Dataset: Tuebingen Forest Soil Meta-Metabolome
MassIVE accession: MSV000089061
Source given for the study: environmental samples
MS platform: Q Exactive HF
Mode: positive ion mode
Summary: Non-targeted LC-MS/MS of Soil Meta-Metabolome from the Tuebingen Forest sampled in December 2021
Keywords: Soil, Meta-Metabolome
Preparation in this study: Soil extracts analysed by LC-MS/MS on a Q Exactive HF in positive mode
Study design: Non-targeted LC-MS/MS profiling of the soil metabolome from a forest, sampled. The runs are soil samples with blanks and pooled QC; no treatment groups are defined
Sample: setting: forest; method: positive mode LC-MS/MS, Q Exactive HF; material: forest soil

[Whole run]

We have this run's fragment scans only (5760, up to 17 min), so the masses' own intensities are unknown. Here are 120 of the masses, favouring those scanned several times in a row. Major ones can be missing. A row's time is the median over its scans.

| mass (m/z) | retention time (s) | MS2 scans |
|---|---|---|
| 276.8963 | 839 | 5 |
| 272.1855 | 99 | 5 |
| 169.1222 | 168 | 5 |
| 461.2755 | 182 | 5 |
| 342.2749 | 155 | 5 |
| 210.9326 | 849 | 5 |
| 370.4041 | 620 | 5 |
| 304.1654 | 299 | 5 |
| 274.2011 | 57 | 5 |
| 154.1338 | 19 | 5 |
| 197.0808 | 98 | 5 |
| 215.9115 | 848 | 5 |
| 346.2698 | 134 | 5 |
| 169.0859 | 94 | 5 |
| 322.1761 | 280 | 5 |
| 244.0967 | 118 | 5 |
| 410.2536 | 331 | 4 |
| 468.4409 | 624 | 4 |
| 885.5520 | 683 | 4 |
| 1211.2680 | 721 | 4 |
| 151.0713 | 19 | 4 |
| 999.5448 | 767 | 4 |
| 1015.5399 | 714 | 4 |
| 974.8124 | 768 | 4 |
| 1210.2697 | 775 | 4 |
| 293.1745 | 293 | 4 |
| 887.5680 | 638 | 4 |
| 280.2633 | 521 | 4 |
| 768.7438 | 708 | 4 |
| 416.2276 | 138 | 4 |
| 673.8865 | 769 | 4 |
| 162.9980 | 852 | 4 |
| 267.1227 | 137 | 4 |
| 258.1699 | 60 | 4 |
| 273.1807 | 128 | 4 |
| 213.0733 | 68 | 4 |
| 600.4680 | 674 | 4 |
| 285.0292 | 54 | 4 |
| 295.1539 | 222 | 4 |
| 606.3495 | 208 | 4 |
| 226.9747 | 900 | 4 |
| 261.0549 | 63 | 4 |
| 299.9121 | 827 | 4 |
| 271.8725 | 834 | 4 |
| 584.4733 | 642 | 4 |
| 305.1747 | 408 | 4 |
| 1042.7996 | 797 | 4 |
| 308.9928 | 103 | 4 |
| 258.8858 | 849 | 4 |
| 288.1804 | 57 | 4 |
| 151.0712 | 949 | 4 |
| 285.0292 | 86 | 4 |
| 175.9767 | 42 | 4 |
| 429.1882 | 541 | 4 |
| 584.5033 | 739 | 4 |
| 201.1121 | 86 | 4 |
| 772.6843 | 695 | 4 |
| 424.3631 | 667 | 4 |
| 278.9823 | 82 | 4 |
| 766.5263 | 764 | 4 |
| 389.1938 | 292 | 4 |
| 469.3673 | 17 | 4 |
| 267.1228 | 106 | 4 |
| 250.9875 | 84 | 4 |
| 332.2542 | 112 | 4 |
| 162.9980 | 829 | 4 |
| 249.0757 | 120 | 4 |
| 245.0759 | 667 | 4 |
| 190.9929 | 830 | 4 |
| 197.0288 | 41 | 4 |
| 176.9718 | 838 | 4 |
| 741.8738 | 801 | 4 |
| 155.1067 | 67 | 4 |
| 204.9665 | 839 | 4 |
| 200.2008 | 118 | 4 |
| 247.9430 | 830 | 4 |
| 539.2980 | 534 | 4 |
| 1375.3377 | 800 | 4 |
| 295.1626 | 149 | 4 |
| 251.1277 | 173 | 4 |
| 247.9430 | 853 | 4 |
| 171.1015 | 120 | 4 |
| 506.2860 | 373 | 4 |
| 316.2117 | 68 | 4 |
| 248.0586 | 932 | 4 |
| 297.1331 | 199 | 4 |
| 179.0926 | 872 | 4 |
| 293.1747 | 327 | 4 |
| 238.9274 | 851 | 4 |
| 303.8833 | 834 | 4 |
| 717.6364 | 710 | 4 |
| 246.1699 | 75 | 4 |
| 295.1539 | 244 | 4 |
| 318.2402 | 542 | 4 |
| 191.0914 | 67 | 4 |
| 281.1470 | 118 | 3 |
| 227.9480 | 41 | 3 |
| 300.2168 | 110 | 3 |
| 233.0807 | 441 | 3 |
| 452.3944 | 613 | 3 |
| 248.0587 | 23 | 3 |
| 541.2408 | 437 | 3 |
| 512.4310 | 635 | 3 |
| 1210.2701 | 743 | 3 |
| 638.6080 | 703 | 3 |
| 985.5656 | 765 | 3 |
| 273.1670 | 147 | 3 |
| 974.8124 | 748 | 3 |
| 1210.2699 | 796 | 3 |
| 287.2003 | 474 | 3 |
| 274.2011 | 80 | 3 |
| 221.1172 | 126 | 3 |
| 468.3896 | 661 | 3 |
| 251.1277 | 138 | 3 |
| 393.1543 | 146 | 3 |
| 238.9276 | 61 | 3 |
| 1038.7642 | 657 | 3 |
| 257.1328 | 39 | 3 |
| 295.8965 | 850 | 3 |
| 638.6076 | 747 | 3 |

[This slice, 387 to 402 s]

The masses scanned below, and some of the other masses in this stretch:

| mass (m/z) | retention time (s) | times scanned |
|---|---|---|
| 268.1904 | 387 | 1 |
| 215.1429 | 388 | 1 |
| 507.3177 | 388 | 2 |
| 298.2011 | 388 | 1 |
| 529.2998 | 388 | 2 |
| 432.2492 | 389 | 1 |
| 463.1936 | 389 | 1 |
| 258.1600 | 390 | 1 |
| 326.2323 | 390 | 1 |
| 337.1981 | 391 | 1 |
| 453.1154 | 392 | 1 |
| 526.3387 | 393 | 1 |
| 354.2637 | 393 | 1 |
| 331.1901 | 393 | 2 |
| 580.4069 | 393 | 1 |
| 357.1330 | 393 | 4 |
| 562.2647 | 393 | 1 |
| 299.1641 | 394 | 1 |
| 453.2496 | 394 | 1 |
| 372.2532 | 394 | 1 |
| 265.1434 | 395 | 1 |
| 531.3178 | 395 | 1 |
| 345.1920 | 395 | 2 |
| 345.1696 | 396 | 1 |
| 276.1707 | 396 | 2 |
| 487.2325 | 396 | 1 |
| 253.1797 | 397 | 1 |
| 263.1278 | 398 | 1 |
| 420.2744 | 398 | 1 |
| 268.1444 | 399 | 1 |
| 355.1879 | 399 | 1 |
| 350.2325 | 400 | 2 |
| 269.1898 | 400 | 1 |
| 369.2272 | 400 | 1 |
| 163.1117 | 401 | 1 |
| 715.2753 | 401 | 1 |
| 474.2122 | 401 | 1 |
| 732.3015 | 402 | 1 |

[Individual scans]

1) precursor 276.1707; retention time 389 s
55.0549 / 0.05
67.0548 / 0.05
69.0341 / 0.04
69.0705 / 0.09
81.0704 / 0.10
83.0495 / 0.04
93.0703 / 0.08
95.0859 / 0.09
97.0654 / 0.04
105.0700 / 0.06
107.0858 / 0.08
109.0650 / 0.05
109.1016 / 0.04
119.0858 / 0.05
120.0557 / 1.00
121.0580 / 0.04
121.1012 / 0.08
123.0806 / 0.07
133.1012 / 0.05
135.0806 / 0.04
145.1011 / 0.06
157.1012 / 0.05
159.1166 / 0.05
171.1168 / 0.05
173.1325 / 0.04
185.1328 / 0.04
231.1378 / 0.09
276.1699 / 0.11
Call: Best ion formula, uncertain: C15H22N3O2+. (p = 0.53).
Peaks:
- 276.1699 C15H22N3O2+ (precursor)
- 185.1328 C14H17+
- 173.1325 C13H17+
- 171.1168 C13H15+
- 157.1012 C12H13+
- 120.0557 C6H6N3+
- 119.0858 C9H11+
- 109.1016 C8H13+
- 109.0650 C7H9O+
- 107.0858 C8H11+
- 105.0700 C8H9+
- 97.0654 C6H9O+
- 95.0859 C7H11+
- 93.0703 C7H9+
- 83.0495 C5H7O+
- 81.0704 C6H9+
- 69.0705 C5H9+
- 69.0341 C4H5O+
- 67.0548 C5H7+
- 55.0549 C4H7+

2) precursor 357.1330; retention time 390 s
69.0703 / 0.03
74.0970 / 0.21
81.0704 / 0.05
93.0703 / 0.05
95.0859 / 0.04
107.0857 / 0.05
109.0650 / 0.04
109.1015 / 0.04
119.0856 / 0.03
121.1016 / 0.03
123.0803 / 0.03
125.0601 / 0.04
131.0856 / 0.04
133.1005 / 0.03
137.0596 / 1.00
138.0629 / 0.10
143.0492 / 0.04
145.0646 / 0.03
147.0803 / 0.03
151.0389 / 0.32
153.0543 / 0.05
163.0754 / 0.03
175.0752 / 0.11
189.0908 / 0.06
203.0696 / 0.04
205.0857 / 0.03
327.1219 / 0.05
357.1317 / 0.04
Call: Ion C20H21O6+, likely [M+H]+ of C20H20O6; structure open. (p = 0.73).
Peaks:
- 357.1317 C20H21O6+ (precursor)
- 189.0908 C12H13O2+
- 175.0752 C11H11O2+
- 153.0543 C8H9O3+
- 151.0389 C8H7O3+
- 143.0492 C10H7O+
- 137.0596 C8H9O2+
- 109.0650 C7H9O+
- 107.0857 C8H11+
- 95.0859 C7H11+
- 93.0703 C7H9+
- 81.0704 C6H9+
Candidates, with the chance of each:
- Pluviatilol, COc1cc(C2OCC3C(c4ccc5c(c4)OCO5)OCC23)ccc1O as [M+H]+: 0.24
- 6-hydroxypinoresinol, COc1cc(C2OCC3C2COC3(O)c2ccc(O)c(OC)c2)ccc1O as [M+H-H2O]+: 0.09
- other: 0.67

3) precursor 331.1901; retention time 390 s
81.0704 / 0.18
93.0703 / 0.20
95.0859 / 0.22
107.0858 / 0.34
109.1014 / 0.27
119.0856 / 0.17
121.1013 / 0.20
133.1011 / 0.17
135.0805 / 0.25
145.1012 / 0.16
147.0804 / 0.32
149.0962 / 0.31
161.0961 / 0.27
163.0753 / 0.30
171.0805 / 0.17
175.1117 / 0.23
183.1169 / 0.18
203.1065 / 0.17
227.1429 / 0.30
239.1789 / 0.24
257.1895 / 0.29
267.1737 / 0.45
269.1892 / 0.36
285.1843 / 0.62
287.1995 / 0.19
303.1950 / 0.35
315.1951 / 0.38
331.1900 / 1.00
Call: The ion is C20H27O4+. (p = 1.00).
Peaks:
- 331.1900 C20H27O4+ (precursor)
- 227.1429 C16H19O+
- 203.1065 C13H15O2+
- 183.1169 C14H15+
- 175.1117 C12H15O+
- 171.0805 C12H11O+
- 163.0753 C10H11O2+
- 161.0961 C11H13O+
- 119.0856 C9H11+
- 109.1014 C8H13+
- 107.0858 C8H11+
- 95.0859 C7H11+
- 93.0703 C7H9+
- 81.0704 C6H9+

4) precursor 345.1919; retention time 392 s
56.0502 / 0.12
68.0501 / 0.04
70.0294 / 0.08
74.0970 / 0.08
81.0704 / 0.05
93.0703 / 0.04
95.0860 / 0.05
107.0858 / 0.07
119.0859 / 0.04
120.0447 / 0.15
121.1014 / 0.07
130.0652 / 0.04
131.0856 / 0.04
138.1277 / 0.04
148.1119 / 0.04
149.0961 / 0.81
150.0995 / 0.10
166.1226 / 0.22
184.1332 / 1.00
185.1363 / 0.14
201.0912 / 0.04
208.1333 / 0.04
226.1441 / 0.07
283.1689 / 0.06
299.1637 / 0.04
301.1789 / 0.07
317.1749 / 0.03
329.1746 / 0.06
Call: Formula candidates: C18H25N4O3+, score 0.51. The first would be C18H24N4O3 as [M+H]+. If C18H25N4O3+: fragment formulas: 226.1441 C12H20NO3+, 201.0912 C13H13O2+, 184.1332 C10H18NO2+, 166.1226 C10H16NO+, 138.1277 C9H16N+, 130.0652 C9H8N+, 120.0447 C7H6NO+, 107.0858 C8H11+, 95.0860 C7H11+, 93.0703 C7H9+, 81.0704 C6H9+, 74.0970 C4H12N+, 70.0294 C3H4NO+, 56.0502 C3H6N+.

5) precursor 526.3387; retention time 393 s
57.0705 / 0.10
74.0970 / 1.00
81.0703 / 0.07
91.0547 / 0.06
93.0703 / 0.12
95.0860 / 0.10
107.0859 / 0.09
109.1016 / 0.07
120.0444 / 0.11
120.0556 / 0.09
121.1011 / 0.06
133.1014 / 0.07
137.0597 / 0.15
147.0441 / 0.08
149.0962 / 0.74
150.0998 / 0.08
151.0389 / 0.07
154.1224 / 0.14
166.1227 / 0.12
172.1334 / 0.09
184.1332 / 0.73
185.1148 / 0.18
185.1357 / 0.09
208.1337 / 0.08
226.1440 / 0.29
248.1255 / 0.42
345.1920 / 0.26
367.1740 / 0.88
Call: Low-mass fragments fit 172.1334 C9H18NO2+, 166.1227 C10H16NO+, 151.0389 C8H7O3+, 120.0556 C6H6N3+, 109.1016 C8H13+, 107.0859 C8H11+, 95.0860 C7H11+, 93.0703 C7H9+, 91.0547 C7H7+, 81.0703 C6H9+, 74.0970 C4H12N+, 57.0705 C4H9+.

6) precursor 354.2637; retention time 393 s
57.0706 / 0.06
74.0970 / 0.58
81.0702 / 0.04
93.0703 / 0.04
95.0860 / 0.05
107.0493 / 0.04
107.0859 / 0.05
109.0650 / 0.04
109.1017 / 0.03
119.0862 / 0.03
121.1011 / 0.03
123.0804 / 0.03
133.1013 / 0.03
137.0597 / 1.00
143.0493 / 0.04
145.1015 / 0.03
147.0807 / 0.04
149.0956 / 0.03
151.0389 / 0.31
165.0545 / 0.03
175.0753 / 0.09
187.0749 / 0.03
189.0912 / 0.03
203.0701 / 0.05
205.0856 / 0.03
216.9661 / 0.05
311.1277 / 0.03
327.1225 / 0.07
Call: The ion is C20H36NO4+. (p = 0.98).
Peaks:
- 175.0753 C11H11O2+
- 151.0389 C8H7O3+
- 137.0597 C8H9O2+
- 107.0859 C8H11+
- 107.0493 C7H7O+
- 95.0860 C7H11+
- 93.0703 C7H9+
- 81.0702 C6H9+
- 57.0706 C4H9+

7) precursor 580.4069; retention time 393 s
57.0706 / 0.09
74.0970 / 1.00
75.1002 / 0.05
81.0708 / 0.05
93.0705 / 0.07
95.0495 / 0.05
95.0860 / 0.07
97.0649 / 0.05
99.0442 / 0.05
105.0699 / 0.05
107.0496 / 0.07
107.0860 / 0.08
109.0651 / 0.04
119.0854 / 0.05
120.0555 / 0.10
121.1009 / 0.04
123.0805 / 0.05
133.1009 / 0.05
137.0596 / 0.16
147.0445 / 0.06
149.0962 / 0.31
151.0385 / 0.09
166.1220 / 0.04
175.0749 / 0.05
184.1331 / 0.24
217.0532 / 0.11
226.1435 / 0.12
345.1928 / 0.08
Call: Low-mass fragments fit 120.0555 C6H6N3+, 107.0860 C8H11+, 107.0496 C7H7O+, 95.0860 C7H11+, 95.0495 C6H7O+, 93.0705 C7H9+, 74.0970 C4H12N+. Formula candidates: C30H54N5O6+, score 0.19.

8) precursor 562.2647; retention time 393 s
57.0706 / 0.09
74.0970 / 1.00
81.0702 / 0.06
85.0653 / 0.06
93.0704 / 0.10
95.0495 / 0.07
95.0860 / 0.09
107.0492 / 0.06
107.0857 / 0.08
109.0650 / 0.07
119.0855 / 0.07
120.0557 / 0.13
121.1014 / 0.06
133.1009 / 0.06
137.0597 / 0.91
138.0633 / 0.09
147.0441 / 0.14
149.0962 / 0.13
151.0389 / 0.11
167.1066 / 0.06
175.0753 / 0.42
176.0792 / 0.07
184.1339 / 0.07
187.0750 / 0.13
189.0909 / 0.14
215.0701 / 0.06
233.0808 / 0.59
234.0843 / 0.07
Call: Best ion formula, uncertain: C29H40NO10+. (p = 0.57).
Peaks:
- 233.0808 C13H13O4+
- 215.0701 C13H11O3+
- 189.0909 C12H13O2+
- 187.0750 C12H11O2+
- 184.1339 C10H18NO2+
- 175.0753 C11H11O2+
- 167.1066 C10H15O2+
- 151.0389 C8H7O3+
- 147.0441 C9H7O2+
- 137.0597 C8H9O2+
- 119.0855 C9H11+
- 109.0650 C7H9O+
- 107.0857 C8H11+
- 107.0492 C7H7O+
- 95.0860 C7H11+
- 95.0495 C6H7O+
- 93.0704 C7H9+
- 85.0653 C5H9O+
- 81.0702 C6H9+
- 57.0706 C4H9+

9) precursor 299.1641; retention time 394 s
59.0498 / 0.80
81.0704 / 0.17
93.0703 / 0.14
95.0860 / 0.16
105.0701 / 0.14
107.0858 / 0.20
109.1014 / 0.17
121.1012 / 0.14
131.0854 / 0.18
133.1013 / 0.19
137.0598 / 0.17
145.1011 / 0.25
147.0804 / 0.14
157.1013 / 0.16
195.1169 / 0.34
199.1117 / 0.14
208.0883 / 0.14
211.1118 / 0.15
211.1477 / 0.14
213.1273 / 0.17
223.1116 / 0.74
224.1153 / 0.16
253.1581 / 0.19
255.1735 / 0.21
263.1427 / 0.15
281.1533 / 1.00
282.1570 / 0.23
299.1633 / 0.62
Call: The ion is C19H23O3+. (p = 0.99).
Peaks:
- 299.1633 C19H23O3+ (precursor)
- 281.1533 C19H21O2+
- 263.1427 C19H19O+
- 223.1116 C16H15O+
- 213.1273 C15H17O+
- 211.1477 C16H19+
- 211.1118 C15H15O+
- 208.0883 C15H12O+•
- 199.1117 C14H15O+
- 195.1169 C15H15+
- 157.1013 C12H13+
- 137.0598 C8H9O2+
- 109.1014 C8H13+
- 107.0858 C8H11+
- 105.0701 C8H9+
- 95.0860 C7H11+
- 93.0703 C7H9+
- 81.0704 C6H9+
- 59.0498 C3H7O+

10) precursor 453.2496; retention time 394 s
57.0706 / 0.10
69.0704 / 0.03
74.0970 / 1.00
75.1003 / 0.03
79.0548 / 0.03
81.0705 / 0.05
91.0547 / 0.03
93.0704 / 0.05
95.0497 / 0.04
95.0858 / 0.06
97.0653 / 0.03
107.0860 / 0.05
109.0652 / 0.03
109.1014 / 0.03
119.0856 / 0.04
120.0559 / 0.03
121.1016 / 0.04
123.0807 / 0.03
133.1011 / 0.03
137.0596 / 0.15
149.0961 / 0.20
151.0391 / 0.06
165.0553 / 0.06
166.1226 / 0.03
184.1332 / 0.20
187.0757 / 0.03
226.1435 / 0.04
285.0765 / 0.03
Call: Best ion formula, uncertain: C25H33N4O4+. (p = 0.64).
Peaks:
- 226.1435 C12H20NO3+
- 184.1332 C10H18NO2+
- 165.0553 C9H9O3+
- 151.0391 C8H7O3+
- 137.0596 C8H9O2+
- 107.0860 C8H11+
- 95.0858 C7H11+
- 93.0704 C7H9+
- 81.0705 C6H9+
- 74.0970 C4H12N+
- 57.0706 C4H9+

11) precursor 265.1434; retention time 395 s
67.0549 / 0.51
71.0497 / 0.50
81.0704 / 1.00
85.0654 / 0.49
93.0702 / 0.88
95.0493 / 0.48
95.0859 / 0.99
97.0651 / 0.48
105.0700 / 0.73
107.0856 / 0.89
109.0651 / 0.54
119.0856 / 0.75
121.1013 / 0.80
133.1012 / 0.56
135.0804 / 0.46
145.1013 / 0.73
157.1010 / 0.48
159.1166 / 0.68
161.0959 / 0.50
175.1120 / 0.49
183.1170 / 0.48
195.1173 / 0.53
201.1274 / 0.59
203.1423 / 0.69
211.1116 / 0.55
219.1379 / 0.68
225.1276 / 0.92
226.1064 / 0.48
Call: Ion C15H21O4+, likely [M+H]+ of C15H20O4; structure open. (p = 0.83).
Peaks:
- 219.1379 C14H19O2+
- 211.1116 C15H15O+
- 201.1274 C14H17O+
- 183.1170 C14H15+
- 175.1120 C12H15O+
- 161.0959 C11H13O+
- 157.1010 C12H13+
- 119.0856 C9H11+
- 109.0651 C7H9O+
- 107.0856 C8H11+
- 105.0700 C8H9+
- 97.0651 C6H9O+
- 95.0859 C7H11+
- 95.0493 C6H7O+
- 93.0702 C7H9+
- 85.0654 C5H9O+
- 81.0704 C6H9+
- 71.0497 C4H7O+
- 67.0549 C5H7+

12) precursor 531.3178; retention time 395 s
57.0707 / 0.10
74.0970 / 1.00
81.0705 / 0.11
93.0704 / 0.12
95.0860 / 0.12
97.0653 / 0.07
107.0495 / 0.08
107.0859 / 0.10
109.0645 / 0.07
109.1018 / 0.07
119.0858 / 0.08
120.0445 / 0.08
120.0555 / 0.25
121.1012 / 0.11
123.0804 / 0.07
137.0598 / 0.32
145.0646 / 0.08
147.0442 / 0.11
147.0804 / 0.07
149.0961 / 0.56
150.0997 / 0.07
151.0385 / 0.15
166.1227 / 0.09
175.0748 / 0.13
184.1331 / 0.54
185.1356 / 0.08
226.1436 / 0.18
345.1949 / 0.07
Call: Low-mass fragments fit 166.1227 C10H16NO+, 120.0555 C6H6N3+, 119.0858 C9H11+, 109.1018 C8H13+, 107.0859 C8H11+, 107.0495 C7H7O+, 97.0653 C6H9O+, 95.0860 C7H11+, 93.0704 C7H9+, 81.0705 C6H9+, 74.0970 C4H12N+. Formula candidates: C28H43N4O6+, score 0.15.

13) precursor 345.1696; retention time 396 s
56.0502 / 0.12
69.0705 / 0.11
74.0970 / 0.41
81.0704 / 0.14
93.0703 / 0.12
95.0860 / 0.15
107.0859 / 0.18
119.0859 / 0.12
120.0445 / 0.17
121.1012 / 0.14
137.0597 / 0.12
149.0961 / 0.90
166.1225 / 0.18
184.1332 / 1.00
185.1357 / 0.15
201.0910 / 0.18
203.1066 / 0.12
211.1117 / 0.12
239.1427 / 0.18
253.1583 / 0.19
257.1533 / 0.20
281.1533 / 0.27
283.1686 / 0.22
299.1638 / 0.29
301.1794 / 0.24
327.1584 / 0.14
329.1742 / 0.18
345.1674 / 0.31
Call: Ion C20H25O5+, likely [M+H]+ of C20H24O5; structure open. (p = 0.83).
Peaks:
- 345.1674 C20H25O5+ (precursor)
- 281.1533 C19H21O2+
- 257.1533 C17H21O2+
- 253.1583 C18H21O+
- 239.1427 C17H19O+
- 211.1117 C15H15O+
- 203.1066 C13H15O2+
- 201.0910 C13H13O2+
- 137.0597 C8H9O2+
- 119.0859 C9H11+
- 107.0859 C8H11+
- 95.0860 C7H11+
- 93.0703 C7H9+
- 81.0704 C6H9+
- 69.0705 C5H9+

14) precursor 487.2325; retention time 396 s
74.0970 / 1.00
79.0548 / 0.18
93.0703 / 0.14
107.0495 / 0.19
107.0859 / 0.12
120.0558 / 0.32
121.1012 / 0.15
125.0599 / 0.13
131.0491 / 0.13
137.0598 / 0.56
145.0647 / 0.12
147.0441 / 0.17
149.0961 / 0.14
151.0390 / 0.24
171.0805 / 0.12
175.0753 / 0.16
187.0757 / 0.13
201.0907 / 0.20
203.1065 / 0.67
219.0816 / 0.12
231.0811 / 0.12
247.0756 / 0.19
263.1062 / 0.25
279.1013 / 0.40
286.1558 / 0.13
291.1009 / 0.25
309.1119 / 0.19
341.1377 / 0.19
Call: Low-mass fragments fit 145.0647 C10H9O+, 131.0491 C9H7O+, 125.0599 C7H9O2+, 120.0558 C6H6N3+, 107.0859 C8H11+, 107.0495 C7H7O+, 93.0703 C7H9+, 79.0548 C6H7+, 74.0970 C4H12N+.

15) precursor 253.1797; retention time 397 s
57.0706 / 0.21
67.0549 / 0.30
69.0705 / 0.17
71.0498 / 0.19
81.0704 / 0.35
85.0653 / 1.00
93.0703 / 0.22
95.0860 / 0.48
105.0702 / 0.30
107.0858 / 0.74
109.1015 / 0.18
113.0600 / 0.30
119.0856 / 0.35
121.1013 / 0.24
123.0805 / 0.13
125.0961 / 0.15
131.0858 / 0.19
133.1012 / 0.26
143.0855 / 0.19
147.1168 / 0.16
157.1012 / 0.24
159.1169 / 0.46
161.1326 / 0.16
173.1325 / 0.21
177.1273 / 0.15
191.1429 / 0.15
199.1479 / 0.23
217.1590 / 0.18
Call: The ion is C15H25O3+. (p = 1.00).
Peaks:
- 217.1590 C15H21O+
- 199.1479 C15H19+
- 191.1429 C13H19O+
- 177.1273 C12H17O+
- 173.1325 C13H17+
- 161.1326 C12H17+
- 157.1012 C12H13+
- 147.1168 C11H15+
- 125.0961 C8H13O+
- 119.0856 C9H11+
- 113.0600 C6H9O2+
- 109.1015 C8H13+
- 107.0858 C8H11+
- 105.0702 C8H9+
- 95.0860 C7H11+
- 93.0703 C7H9+
- 85.0653 C5H9O+
- 81.0704 C6H9+
- 71.0498 C4H7O+
- 69.0705 C5H9+
- 67.0549 C5H7+
- 57.0706 C4H9+

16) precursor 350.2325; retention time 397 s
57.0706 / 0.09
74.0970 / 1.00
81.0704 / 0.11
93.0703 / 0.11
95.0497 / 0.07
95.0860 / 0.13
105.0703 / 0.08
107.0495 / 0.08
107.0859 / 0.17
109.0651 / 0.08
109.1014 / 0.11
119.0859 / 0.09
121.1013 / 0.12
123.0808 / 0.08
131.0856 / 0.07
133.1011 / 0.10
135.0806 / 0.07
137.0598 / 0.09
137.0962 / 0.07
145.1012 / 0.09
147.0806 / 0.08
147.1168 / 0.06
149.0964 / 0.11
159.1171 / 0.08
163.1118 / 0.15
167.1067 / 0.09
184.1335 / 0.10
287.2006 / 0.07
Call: The ion is C20H32NO4+. (p = 1.00).
Peaks:
- 287.2006 C19H27O2+
- 184.1335 C10H18NO2+
- 167.1067 C10H15O2+
- 163.1118 C11H15O+
- 147.1168 C11H15+
- 137.0962 C9H13O+
- 137.0598 C8H9O2+
- 119.0859 C9H11+
- 109.1014 C8H13+
- 109.0651 C7H9O+
- 107.0859 C8H11+
- 107.0495 C7H7O+
- 105.0703 C8H9+
- 95.0860 C7H11+
- 95.0497 C6H7O+
- 93.0703 C7H9+
- 81.0704 C6H9+
- 57.0706 C4H9+

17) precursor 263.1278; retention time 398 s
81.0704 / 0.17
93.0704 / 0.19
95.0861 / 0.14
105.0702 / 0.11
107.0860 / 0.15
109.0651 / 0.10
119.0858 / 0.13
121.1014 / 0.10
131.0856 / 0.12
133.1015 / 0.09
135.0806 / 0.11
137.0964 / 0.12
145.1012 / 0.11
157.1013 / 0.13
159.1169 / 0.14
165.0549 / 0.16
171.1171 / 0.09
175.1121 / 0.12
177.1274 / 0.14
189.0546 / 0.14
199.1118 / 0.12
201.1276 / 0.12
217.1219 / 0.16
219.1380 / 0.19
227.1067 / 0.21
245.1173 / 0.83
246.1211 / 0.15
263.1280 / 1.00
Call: Level 3: related to the [M+H]+ ion of parthenolide, C=C1C(=O)OC2C1CCC(C)=CCCC1(C)OC21, with +O -H2 (+13.9793 Da). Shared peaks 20, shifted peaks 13. Formula C15H18O4, [M+H]+. The scaffold is a hypothesis.
Peaks:
- 263.1280 C15H19O4+ (precursor)
- 245.1173 C15H17O3+
- 227.1067 C15H15O2+
- 217.1219 C14H17O2+
- 201.1276 C14H17O+
- 199.1118 C14H15O+
- 189.0546 C11H9O3+
- 175.1121 C12H15O+
- 171.1171 C13H15+
- 165.0549 C9H9O3+
- 157.1013 C12H13+
- 119.0858 C9H11+
- 109.0651 C7H9O+
- 107.0860 C8H11+
- 105.0702 C8H9+
- 95.0861 C7H11+
- 93.0704 C7H9+
- 81.0704 C6H9+

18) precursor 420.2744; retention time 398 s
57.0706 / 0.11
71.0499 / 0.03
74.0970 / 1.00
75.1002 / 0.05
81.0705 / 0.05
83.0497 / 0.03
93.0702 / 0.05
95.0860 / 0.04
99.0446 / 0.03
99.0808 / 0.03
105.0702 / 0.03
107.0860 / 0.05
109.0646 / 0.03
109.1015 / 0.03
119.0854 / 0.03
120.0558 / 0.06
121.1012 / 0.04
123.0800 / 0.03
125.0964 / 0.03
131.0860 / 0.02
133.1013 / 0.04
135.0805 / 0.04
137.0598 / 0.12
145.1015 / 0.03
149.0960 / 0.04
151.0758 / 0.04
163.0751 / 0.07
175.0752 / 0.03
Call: Best ion formula, uncertain: C24H38NO5+. (p = 0.80).
Peaks:
- 163.0751 C10H11O2+
- 151.0758 C9H11O2+
- 137.0598 C8H9O2+
- 107.0860 C8H11+
- 95.0860 C7H11+
- 93.0702 C7H9+
- 81.0705 C6H9+
- 74.0970 C4H12N+
- 57.0706 C4H9+

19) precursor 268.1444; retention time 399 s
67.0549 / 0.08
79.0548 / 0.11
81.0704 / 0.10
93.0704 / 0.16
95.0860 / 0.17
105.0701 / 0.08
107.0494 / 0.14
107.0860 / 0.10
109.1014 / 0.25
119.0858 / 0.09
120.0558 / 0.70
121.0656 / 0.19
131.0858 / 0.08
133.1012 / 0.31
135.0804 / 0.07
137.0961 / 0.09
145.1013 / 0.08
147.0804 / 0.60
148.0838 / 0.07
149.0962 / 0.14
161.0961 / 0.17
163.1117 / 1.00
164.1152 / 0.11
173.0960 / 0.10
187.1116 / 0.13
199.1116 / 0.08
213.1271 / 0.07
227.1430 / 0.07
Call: Ion C16H18N3O+, likely [M+H]+ of C16H17N3O; structure open. A better scan would help confirm this. (p = 0.77).
Peaks:
- 213.1271 C15H17O+
- 199.1116 C14H15O+
- 187.1116 C13H15O+
- 173.0960 C12H13O+
- 163.1117 C11H15O+
- 161.0961 C11H13O+
- 137.0961 C9H13O+
- 121.0656 C8H9O+
- 120.0558 C6H6N3+
- 119.0858 C9H11+
- 109.1014 C8H13+
- 107.0860 C8H11+
- 107.0494 C7H7O+
- 105.0701 C8H9+
- 95.0860 C7H11+
- 93.0704 C7H9+
- 81.0704 C6H9+
- 79.0548 C6H7+
- 67.0549 C5H7+

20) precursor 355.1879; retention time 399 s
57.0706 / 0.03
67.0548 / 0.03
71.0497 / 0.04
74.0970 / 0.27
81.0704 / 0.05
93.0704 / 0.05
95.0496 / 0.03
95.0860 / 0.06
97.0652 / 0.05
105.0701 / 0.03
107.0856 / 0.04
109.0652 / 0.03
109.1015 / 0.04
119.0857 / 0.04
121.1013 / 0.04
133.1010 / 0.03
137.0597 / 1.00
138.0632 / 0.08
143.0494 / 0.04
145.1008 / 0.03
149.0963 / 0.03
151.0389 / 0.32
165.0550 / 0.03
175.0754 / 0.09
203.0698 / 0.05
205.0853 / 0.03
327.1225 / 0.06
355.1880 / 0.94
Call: Ion C20H28NaO4+, likely [M+Na]+ of C20H28O4; structure open. (p = 0.94).
Peaks:
- 355.1880 C20H28NaO4+ (precursor)
- 203.0698 C12H11O3+
- 175.0754 C11H11O2+
- 151.0389 C8H7O3+
- 137.0597 C8H9O2+
- 107.0856 C8H11+
- 97.0652 C6H9O+
- 95.0860 C7H11+
- 93.0704 C7H9+
- 81.0704 C6H9+

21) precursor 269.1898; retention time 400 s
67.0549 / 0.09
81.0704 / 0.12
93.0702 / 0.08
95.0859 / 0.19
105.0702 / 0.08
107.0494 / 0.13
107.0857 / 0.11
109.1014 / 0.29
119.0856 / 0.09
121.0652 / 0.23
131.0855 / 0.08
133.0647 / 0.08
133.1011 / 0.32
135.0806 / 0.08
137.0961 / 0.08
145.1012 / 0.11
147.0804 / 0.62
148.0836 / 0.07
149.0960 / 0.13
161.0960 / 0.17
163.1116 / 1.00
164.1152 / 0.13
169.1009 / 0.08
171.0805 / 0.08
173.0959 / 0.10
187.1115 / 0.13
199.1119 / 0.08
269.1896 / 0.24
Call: The ion is C19H25O+. (p = 1.00).
Peaks:
- 269.1896 C19H25O+ (precursor)
- 199.1119 C14H15O+
- 187.1115 C13H15O+
- 173.0959 C12H13O+
- 171.0805 C12H11O+
- 169.1009 C13H13+
- 163.1116 C11H15O+
- 161.0960 C11H13O+
- 137.0961 C9H13O+
- 133.0647 C9H9O+
- 121.0652 C8H9O+
- 119.0856 C9H11+
- 109.1014 C8H13+
- 107.0857 C8H11+
- 107.0494 C7H7O+
- 105.0702 C8H9+
- 95.0859 C7H11+
- 93.0702 C7H9+
- 81.0704 C6H9+
- 67.0549 C5H7+

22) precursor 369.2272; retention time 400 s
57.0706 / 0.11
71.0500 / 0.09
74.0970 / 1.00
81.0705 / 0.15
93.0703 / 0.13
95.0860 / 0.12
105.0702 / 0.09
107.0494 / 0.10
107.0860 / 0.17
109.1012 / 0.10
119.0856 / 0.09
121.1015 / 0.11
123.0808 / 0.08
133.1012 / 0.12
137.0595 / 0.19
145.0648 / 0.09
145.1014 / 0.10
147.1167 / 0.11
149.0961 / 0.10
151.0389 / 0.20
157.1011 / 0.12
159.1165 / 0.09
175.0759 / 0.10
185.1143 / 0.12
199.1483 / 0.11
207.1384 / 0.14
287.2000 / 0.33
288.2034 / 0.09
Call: Best ion formula, uncertain: C20H33O6+. (p = 0.54).
Peaks:
- 207.1384 C13H19O2+
- 199.1483 C15H19+
- 175.0759 C11H11O2+
- 157.1011 C12H13+
- 151.0389 C8H7O3+
- 147.1167 C11H15+
- 145.0648 C10H9O+
- 137.0595 C8H9O2+
- 119.0856 C9H11+
- 109.1012 C8H13+
- 107.0860 C8H11+
- 107.0494 C7H7O+
- 105.0702 C8H9+
- 95.0860 C7H11+
- 93.0703 C7H9+
- 81.0705 C6H9+
- 71.0500 C4H7O+
- 57.0706 C4H9+

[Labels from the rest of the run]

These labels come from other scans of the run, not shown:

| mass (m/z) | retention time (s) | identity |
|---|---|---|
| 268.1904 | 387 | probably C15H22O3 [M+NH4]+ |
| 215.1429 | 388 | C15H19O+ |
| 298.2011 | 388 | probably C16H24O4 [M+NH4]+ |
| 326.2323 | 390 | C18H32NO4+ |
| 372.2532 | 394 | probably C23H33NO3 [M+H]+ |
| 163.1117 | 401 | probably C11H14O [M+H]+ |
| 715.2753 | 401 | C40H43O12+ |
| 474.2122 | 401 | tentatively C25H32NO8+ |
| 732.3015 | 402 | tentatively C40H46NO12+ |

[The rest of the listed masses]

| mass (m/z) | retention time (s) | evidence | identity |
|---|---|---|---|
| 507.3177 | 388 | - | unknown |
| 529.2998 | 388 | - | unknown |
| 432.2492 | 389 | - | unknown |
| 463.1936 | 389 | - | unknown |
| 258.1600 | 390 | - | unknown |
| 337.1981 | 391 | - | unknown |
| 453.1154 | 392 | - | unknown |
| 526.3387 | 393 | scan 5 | unknown |
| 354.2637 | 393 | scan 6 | C20H36NO4+ |
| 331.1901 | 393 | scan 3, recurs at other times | C20H27O4+ (perhaps background, or a peak's tail) |
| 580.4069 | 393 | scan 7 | unknown |
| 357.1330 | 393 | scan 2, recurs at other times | probably C20H20O6 [M+H]+ (perhaps background, or a peak's tail) |
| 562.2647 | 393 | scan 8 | tentatively C29H40NO10+ |
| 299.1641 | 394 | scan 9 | C19H23O3+ |
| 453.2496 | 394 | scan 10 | tentatively C25H33N4O4+ |
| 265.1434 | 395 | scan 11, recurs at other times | probably C15H20O4 [M+H]+ (perhaps background, or a peak's tail) |
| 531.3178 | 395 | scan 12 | unknown |
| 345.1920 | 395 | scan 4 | unknown |
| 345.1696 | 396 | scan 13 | probably C20H24O5 [M+H]+ |
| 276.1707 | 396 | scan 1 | tentatively C15H22N3O2+ |
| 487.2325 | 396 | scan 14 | unknown |
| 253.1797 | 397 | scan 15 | C15H25O3+ |
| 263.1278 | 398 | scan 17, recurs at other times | probably C15H18O4 [M+H]+ (perhaps background, or a peak's tail) |
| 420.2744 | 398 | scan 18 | tentatively C24H38NO5+ |
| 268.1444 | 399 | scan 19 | probably C16H17N3O [M+H]+ |
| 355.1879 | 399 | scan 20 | probably C20H28O4 [M+Na]+ |
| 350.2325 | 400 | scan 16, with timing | probably [M+NH4]+ of the molecule that gives 355.1879 (C20H28O4) |
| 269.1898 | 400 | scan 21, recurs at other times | C19H25O+ (perhaps background, or a peak's tail) |
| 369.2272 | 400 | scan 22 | tentatively C20H33O6+ |

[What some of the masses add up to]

- At 399 s, 2 masses probably come from one molecule, C20H28O4: 355.1879 [M+Na]+ and 350.2325 [M+NH4]+.